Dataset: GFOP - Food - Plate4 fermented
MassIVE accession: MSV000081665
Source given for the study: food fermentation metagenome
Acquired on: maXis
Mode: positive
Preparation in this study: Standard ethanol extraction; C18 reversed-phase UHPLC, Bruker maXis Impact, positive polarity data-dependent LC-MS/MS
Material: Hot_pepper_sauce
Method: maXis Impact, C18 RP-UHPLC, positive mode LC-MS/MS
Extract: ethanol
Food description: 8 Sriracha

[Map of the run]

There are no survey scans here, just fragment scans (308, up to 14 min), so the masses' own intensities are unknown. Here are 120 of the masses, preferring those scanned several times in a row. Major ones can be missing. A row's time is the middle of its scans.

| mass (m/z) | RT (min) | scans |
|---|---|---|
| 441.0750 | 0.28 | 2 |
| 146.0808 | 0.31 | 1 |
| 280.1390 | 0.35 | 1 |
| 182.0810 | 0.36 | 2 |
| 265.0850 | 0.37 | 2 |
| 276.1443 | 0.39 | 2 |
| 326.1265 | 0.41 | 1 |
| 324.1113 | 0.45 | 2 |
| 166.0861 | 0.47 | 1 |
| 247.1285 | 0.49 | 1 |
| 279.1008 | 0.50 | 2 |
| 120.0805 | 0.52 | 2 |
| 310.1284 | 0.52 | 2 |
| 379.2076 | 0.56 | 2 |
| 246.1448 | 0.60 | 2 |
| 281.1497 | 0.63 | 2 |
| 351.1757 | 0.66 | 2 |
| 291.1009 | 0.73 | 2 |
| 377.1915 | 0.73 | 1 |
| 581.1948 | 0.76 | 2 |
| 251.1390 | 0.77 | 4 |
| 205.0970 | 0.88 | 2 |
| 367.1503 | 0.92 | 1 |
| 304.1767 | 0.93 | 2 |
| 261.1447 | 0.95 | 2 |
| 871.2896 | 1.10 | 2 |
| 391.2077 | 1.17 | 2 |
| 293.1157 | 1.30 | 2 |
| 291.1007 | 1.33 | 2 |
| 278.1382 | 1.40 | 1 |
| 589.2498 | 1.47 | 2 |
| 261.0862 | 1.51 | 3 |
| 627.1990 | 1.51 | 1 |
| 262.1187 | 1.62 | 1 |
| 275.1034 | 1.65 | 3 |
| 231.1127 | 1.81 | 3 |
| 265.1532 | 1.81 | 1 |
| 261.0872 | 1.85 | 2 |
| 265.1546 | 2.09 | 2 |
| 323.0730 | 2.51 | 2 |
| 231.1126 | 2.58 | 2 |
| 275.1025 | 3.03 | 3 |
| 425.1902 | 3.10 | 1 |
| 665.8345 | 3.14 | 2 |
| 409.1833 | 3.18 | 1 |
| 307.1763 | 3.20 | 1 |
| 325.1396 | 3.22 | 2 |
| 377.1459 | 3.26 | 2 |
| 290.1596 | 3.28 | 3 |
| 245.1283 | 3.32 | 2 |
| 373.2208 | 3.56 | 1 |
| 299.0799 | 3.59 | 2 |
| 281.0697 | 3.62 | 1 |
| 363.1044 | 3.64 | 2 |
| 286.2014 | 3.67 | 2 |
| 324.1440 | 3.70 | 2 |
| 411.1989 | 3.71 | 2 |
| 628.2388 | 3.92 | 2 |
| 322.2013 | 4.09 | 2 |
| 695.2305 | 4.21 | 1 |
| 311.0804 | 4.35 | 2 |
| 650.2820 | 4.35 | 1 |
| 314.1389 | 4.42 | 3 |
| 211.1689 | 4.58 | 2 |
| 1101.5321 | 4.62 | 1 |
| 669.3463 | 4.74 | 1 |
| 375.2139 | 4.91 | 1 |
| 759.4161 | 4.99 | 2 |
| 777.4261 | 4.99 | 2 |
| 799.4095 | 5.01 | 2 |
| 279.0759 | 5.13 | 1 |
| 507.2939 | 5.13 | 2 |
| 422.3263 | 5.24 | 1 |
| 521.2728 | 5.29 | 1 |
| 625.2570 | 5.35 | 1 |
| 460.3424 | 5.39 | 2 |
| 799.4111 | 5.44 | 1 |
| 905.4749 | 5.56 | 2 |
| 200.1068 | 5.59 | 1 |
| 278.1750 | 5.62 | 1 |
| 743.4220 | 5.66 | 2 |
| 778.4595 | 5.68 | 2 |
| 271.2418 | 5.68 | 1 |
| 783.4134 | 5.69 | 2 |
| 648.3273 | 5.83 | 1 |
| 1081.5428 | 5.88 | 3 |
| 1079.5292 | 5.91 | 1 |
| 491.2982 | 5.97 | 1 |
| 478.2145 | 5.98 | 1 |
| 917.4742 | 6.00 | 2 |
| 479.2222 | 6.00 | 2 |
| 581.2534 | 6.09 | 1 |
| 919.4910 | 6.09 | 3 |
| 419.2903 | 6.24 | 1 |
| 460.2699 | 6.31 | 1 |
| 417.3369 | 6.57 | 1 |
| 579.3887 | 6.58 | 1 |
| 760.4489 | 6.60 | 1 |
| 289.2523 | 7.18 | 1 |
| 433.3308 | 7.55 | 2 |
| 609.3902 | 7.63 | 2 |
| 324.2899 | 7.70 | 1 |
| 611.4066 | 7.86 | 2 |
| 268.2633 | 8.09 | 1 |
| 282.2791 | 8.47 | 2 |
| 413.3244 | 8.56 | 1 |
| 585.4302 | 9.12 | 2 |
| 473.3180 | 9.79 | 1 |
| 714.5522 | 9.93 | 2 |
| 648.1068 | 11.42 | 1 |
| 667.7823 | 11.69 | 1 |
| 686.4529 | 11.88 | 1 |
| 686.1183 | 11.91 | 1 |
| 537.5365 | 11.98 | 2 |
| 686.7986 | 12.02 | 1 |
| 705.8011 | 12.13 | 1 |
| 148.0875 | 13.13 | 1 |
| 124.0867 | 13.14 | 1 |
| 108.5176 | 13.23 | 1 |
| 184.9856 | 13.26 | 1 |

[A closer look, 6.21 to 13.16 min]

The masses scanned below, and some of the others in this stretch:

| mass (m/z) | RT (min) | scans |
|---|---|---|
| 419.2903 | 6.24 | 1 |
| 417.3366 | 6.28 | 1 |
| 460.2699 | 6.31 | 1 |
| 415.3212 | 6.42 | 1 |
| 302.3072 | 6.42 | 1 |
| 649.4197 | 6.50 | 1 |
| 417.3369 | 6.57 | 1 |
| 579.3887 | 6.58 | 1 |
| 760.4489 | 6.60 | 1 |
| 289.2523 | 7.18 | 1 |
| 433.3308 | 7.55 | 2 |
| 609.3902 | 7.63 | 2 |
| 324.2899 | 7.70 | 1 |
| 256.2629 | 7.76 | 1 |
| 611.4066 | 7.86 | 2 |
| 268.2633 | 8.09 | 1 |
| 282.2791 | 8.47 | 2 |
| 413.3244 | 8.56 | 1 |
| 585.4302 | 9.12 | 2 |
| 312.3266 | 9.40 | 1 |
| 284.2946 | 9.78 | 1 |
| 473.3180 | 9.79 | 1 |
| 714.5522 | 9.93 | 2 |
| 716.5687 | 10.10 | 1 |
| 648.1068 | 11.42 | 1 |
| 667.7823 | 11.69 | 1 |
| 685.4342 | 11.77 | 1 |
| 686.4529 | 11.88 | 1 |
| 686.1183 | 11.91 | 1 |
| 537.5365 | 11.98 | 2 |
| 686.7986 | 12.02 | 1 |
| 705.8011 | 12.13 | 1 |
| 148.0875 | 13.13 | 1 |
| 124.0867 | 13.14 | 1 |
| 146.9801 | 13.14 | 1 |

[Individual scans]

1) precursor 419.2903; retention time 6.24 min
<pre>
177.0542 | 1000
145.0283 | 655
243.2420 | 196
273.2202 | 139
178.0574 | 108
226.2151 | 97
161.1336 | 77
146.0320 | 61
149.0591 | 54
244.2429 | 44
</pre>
C24H39N2O4+; most likely C24H38N2O4 as [M+H]+. No structure assigned. Confidence 0.84.
Peaks:
- 145.0283 C9H5O2+
- 149.0591 C9H9O2+
- 177.0542 C10H9O3+
- 243.2420 C14H31N2O+
- 273.2202 C19H29O+

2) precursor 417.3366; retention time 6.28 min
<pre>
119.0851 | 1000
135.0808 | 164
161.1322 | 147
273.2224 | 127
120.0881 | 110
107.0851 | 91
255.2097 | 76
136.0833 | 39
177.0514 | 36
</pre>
Ion formula C27H45O3+; adduct and structure open. Confidence 1.00.
Peaks:
- 107.0851 C8H11+
- 119.0851 C9H11+
- 135.0808 C9H11O+
- 161.1322 C12H17+
- 255.2097 C19H27+
Possible structures for C27H44O3 [M+H]+ (probability):
- Secalciferol, C=C1CCC(O)CC1=CC=C1CCCC2(C)C1CCC2C(C)CCC(O)C(C)(C)O: 0.36
- Tigogenin, CC1CCC2(OC1)OC1CC3C4CCC5CC(O)CCC5(C)C4CCC3(C)C1C2C: 0.15
- CC1=C(CCC(C)CO)OC2CC3C4CCC5CC(O)CCC5(C)C4CCC3(C)C12: 0.15
- CC1COC(C2OC3CC4C5CCC6CC(O)CCC6(C)C5CCC4(C)C3C2C)C1: 0.05
- something else: 0.29

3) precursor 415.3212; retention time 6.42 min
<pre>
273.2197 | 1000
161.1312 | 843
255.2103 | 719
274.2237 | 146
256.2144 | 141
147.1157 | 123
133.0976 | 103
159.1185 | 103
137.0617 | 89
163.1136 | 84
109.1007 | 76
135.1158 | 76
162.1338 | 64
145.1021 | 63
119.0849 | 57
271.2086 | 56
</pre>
Small ions: 133.0976 C5H13N2O2+, 119.0849 C9H11+, 109.1007 C8H13+.

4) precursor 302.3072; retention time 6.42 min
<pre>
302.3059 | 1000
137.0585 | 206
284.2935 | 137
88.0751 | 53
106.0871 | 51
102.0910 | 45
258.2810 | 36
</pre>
Small ions: 102.0910 C5H12NO+, 88.0751 C4H10NO+.

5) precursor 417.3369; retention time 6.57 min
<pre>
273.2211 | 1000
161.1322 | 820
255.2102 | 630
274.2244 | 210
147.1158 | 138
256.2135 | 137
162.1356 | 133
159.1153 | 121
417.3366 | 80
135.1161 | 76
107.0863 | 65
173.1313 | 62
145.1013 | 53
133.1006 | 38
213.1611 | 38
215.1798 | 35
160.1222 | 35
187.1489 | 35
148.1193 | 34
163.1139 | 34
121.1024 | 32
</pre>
Ion formula C27H45O3+; adduct and structure open. Confidence 1.00. Class: Prenol lipids. Possibly formed in the source.
Peaks:
- 107.0863 C8H11+
- 135.1161 C10H15+
- 145.1013 C11H13+
- 147.1158 C11H15+
- 161.1322 C12H17+
- 173.1313 C13H17+
- 255.2102 C19H27+
- 273.2211 C19H29O+
- 417.3366 C27H45O3+ (precursor)

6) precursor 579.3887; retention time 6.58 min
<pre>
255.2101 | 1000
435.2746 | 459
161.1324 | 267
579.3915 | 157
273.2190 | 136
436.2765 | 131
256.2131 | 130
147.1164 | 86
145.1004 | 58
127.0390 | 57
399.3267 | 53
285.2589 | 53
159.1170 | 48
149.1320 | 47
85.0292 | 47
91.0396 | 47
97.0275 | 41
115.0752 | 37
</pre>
Level 3: C33H54O8 | [M+H]+ | Timosaponin a1 or isomer | OC1C(O)C(CO)OC(OC2CCC3(C)C(CCC4C3CCC3(C)C4CC4OC5(CCC(C)CO5)C(C)C43)C2)C1O.
Peaks:
- 85.0292 C4H5O2+
- 91.0396 C3H7O3+
- 97.0275 C5H5O2+
- 115.0752 C6H11O2+
- 127.0390 C6H7O3+
- 145.1004 C11H13+
- 147.1164 C11H15+
- 159.1170 C12H15+
- 161.1324 C12H17+
- 255.2101 C19H27+
- 435.2746 C25H39O6+
- 579.3915 C33H55O8+ (precursor)

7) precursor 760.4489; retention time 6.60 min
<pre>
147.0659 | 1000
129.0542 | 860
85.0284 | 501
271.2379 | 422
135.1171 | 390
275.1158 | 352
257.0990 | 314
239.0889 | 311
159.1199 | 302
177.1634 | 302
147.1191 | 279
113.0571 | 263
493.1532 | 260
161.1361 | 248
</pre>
Small ions: 135.1171 C10H15+, 129.0542 C6H9O3+, 85.0284 C4H5O2+.

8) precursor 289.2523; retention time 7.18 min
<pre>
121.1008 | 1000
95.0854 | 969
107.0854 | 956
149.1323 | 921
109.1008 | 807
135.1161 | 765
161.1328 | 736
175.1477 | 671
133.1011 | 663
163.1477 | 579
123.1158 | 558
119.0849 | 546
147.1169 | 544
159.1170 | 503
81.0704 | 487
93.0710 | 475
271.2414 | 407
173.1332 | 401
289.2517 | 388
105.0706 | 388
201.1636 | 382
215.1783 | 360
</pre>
Ion formula C20H33O+; adduct and structure open. Confidence 1.00.
Peaks:
- 81.0704 C6H9+
- 95.0854 C7H11+
- 105.0706 C8H9+
- 107.0854 C8H11+
- 109.1008 C8H13+
- 119.0849 C9H11+
- 121.1008 C9H13+
- 123.1158 C9H15+
- 133.1011 C10H13+
- 135.1161 C10H15+
- 147.1169 C11H15+
- 149.1323 C11H17+
- 159.1170 C12H15+
- 161.1328 C12H17+
- 163.1477 C12H19+
- 173.1332 C13H17+
- 175.1477 C13H19+
- 201.1636 C15H21+ (C5H12O lost)
- 215.1783 C16H23+ (C4H10O lost)
- 271.2414 C20H31+ (H2O lost)
- 289.2517 C20H33O+ (precursor)

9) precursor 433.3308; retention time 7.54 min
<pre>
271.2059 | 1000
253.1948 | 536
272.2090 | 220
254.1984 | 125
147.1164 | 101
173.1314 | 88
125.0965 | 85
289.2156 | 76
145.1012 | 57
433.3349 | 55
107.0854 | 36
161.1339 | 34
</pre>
[M+H]+ of C27H44O4; a weak lead is Gitogenin, CC1CCC2(OC1)OC1CC3C4CCC5CC(O)C(O)CC5(C)C4CCC3(C)C1C2C or something close to it. Confidence 0.51.
Peaks:
- 125.0965 C8H13O+
- 145.1012 C11H13+
- 147.1164 C11H15+
- 173.1314 C13H17+
- 271.2059 C19H27O+
- 289.2156 C19H29O2+
- 433.3349 C27H45O4+ (precursor)
Possible structures for C27H44O4 [M+H]+ (probability):
- Gitogenin, CC1CCC2(OC1)OC1CC3C4CCC5CC(O)C(O)CC5(C)C4CCC3(C)C1C2C: 0.30
- Rockogenin, CC1CCC2(OC1)OC1CC3C4CCC5CC(O)CCC5(C)C4CC(O)C3(C)C1C2C: 0.07
- Chlorogenin, CC1CCC2(OC1)OC1CC3C4CC(O)C5CC(O)CCC5(C)C4CCC3(C)C1C2C: 0.05
- 5beta-spirostan-1beta,3alpha-diol, CC1CCC2(OC1)OC1CC3C4CCC5CC(O)CC(O)C5(C)C4CCC3(C)C1C2C: 0.04
- something else: 0.54

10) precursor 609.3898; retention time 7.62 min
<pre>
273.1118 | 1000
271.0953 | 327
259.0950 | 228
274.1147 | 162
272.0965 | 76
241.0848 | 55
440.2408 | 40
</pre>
[M+H]+ of C36H52N2O6; best candidate, uncertain: COc1cc(CNC(=O)CCCCC=CC(C)C)cc(-c2cc(CNC(=O)CCCCC=CC(C)C)cc(OC)c2O)c1O. Confidence 0.54.
Peaks:
- 241.0848 C15H13O3+
- 271.0953 C16H15O4+
- 273.1118 C16H17O4+
Possible structures for C36H52N2O6 [M+H]+ (probability):
- COc1cc(CNC(=O)CCCCC=CC(C)C)cc(-c2cc(CNC(=O)CCCCC=CC(C)C)cc(OC)c2O)c1O: 0.54
- COc1c(O)ccc(CNC(=O)CCCCC=CC(C)C)c1-c1c(CNC(=O)CCCCC=CC(C)C)ccc(O)c1OC: 0.06
- COc1cc(CNC(=O)CCCCC=CC(C)C)cc(-c2c(CNC(=O)CCCCC=CC(C)C)ccc(O)c2OC)c1O: 0.06
- COc1cc(CNC(=O)CCCCC=CC(C)C)ccc1Oc1cc(CNC(=O)CCCCC=CC(C)C)cc(OC)c1O: 0.05
- something else: 0.29

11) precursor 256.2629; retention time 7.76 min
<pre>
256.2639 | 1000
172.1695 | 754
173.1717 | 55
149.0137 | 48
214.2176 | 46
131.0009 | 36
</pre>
C16H34NO+; most likely C16H33NO as [M+H]+. No structure assigned. Confidence 0.75.
Peaks:
- 172.1695 C10H22NO+ (C6H12 lost)
- 256.2639 C16H34NO+ (precursor)

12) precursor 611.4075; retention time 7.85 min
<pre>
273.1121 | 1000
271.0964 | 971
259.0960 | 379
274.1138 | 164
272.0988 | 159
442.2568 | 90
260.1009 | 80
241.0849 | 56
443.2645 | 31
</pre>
[M+H]+ of C36H54N2O6, probably 6'',7''-dihydro-5',5'''-dicapsaicin, COc1cc(CNC(=O)CCCCC=CC(C)C)cc(-c2cc(CNC(=O)CCCCCCC(C)C)cc(OC)c2O)c1O. Confidence 0.72. Class: Benzene and substituted derivatives.
Peaks:
- 241.0849 C15H13O3+
- 259.0960 C15H15O4+
- 271.0964 C16H15O4+
- 273.1121 C16H17O4+
- 442.2568 C26H36NO5+
Possible structures for C36H54N2O6 [M+H]+ (probability):
- 6'',7''-dihydro-5',5'''-dicapsaicin, COc1cc(CNC(=O)CCCCC=CC(C)C)cc(-c2cc(CNC(=O)CCCCCCC(C)C)cc(OC)c2O)c1O: 0.72
- something else: 0.28

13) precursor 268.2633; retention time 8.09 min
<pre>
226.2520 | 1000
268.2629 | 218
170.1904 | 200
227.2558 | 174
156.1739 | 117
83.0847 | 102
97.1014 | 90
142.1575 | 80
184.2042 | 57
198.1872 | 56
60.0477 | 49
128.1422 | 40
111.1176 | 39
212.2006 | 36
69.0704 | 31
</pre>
Ion formula C17H34NO+; adduct and structure open. Confidence 0.98.
Peaks:
- 83.0847 C6H11+
- 97.1014 C7H13+
- 128.1422 C8H18N+
- 156.1739 C10H22N+
- 170.1904 C11H24N+ (C6H10O lost)
- 226.2520 C15H32N+ (C2H2O lost)
- 268.2629 C17H34NO+ (precursor)
Possible structures for C17H33NO [M+H]+ (probability):
- CCCCC=CCCCCCCCCCNC(C)=O (in silico): 0.10
- something else: 0.90

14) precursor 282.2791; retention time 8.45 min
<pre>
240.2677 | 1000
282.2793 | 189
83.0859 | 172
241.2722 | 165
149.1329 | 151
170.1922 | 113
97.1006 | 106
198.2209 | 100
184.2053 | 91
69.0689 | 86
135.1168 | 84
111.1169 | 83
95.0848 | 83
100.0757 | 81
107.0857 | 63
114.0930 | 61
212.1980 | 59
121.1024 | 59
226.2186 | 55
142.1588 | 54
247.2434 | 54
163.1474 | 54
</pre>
Ion formula C18H36NO+; adduct and structure open. Confidence 1.00.
Peaks:
- 69.0689 C5H9+
- 83.0859 C6H11+
- 95.0848 C7H11+
- 97.1006 C7H13+
- 100.0757 C5H10NO+
- 107.0857 C8H11+
- 111.1169 C8H15+
- 135.1168 C10H15+
- 142.1588 C9H20N+
- 149.1329 C11H17+
- 184.2053 C12H26N+ (C6H10O lost)
- 198.2209 C13H28N+ (C5H8O lost)
- 240.2677 C16H34N+ (C2H2O lost)
- 282.2793 C18H36NO+ (precursor)
Possible structures for C18H35NO [M+H]+ (probability):
- CCCCCCC=CCCCCCCCCNC(C)=O (in silico): 0.16
- something else: 0.84

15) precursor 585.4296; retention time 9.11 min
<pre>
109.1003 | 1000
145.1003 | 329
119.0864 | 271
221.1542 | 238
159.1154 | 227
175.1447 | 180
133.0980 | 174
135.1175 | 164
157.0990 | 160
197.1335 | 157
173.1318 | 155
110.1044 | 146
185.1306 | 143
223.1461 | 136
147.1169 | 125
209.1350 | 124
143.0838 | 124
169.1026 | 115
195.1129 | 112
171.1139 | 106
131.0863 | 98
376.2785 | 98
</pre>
Small ions: 173.1318 C13H17+, 147.1169 C11H15+.

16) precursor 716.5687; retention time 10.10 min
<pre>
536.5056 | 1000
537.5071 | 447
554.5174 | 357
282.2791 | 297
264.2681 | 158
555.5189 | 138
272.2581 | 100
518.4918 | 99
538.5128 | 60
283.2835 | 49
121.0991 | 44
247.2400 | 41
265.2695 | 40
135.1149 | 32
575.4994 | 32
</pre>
Ion formula C40H78NO9+; adduct and structure open.

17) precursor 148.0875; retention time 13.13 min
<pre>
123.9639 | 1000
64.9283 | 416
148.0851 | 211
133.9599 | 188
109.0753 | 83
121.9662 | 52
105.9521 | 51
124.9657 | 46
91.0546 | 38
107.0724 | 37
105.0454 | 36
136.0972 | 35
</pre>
Tentative composition C8H10N3+. This spectrum alone may not be enough to confirm it. Some main peaks are unassigned, so the spectrum may be mixed.

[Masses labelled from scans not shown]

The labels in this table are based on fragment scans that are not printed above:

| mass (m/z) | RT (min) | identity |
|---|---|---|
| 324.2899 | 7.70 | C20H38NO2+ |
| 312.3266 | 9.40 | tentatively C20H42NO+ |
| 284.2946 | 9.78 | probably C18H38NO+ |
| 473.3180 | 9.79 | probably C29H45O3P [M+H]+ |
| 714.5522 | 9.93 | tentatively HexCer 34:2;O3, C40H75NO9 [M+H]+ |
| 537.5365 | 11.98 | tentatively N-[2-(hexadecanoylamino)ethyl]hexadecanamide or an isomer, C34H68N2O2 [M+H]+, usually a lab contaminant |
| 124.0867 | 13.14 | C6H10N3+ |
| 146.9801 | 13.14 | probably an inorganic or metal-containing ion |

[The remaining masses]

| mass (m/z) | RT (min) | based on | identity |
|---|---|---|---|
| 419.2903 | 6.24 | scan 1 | probably C24H38N2O4 [M+H]+ |
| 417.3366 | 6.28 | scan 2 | C27H45O3+ |
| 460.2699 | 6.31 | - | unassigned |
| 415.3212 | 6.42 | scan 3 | unassigned |
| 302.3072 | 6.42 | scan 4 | unassigned |
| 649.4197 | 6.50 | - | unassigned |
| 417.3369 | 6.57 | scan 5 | C27H45O3+ |
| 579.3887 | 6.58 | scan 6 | tentatively Timosaponin a1 or an isomer, C33H54O8 [M+H]+ |
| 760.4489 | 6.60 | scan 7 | unassigned |
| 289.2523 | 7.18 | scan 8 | C20H33O+ |
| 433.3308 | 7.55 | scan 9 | tentatively Gitogenin or an isomer, C27H44O4 [M+H]+ |
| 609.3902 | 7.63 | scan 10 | tentatively COc1cc(CNC(=O)CCCCC=CC(C)C)cc(-c2cc(CNC(=O)CCCCC=CC(C)C)cc(OC)c2O)c1O, C36H52N2O6 [M+H]+ |
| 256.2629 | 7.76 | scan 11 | probably C16H33NO [M+H]+ |
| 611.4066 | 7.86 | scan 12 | likely 6'',7''-dihydro-5',5'''-dicapsaicin, C36H54N2O6 [M+H]+ |
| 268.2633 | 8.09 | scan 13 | C17H34NO+ |
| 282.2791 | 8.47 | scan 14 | C18H36NO+ |
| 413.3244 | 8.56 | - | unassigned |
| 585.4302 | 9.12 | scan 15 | unassigned |
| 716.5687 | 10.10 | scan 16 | probably C40H78NO9+ |
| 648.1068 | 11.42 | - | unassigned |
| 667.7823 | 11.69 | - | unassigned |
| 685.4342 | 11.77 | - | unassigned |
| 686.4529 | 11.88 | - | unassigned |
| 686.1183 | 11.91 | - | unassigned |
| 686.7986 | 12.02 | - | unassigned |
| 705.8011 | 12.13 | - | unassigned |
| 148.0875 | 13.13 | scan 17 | tentatively C8H10N3+ (the spectrum may be mixed) |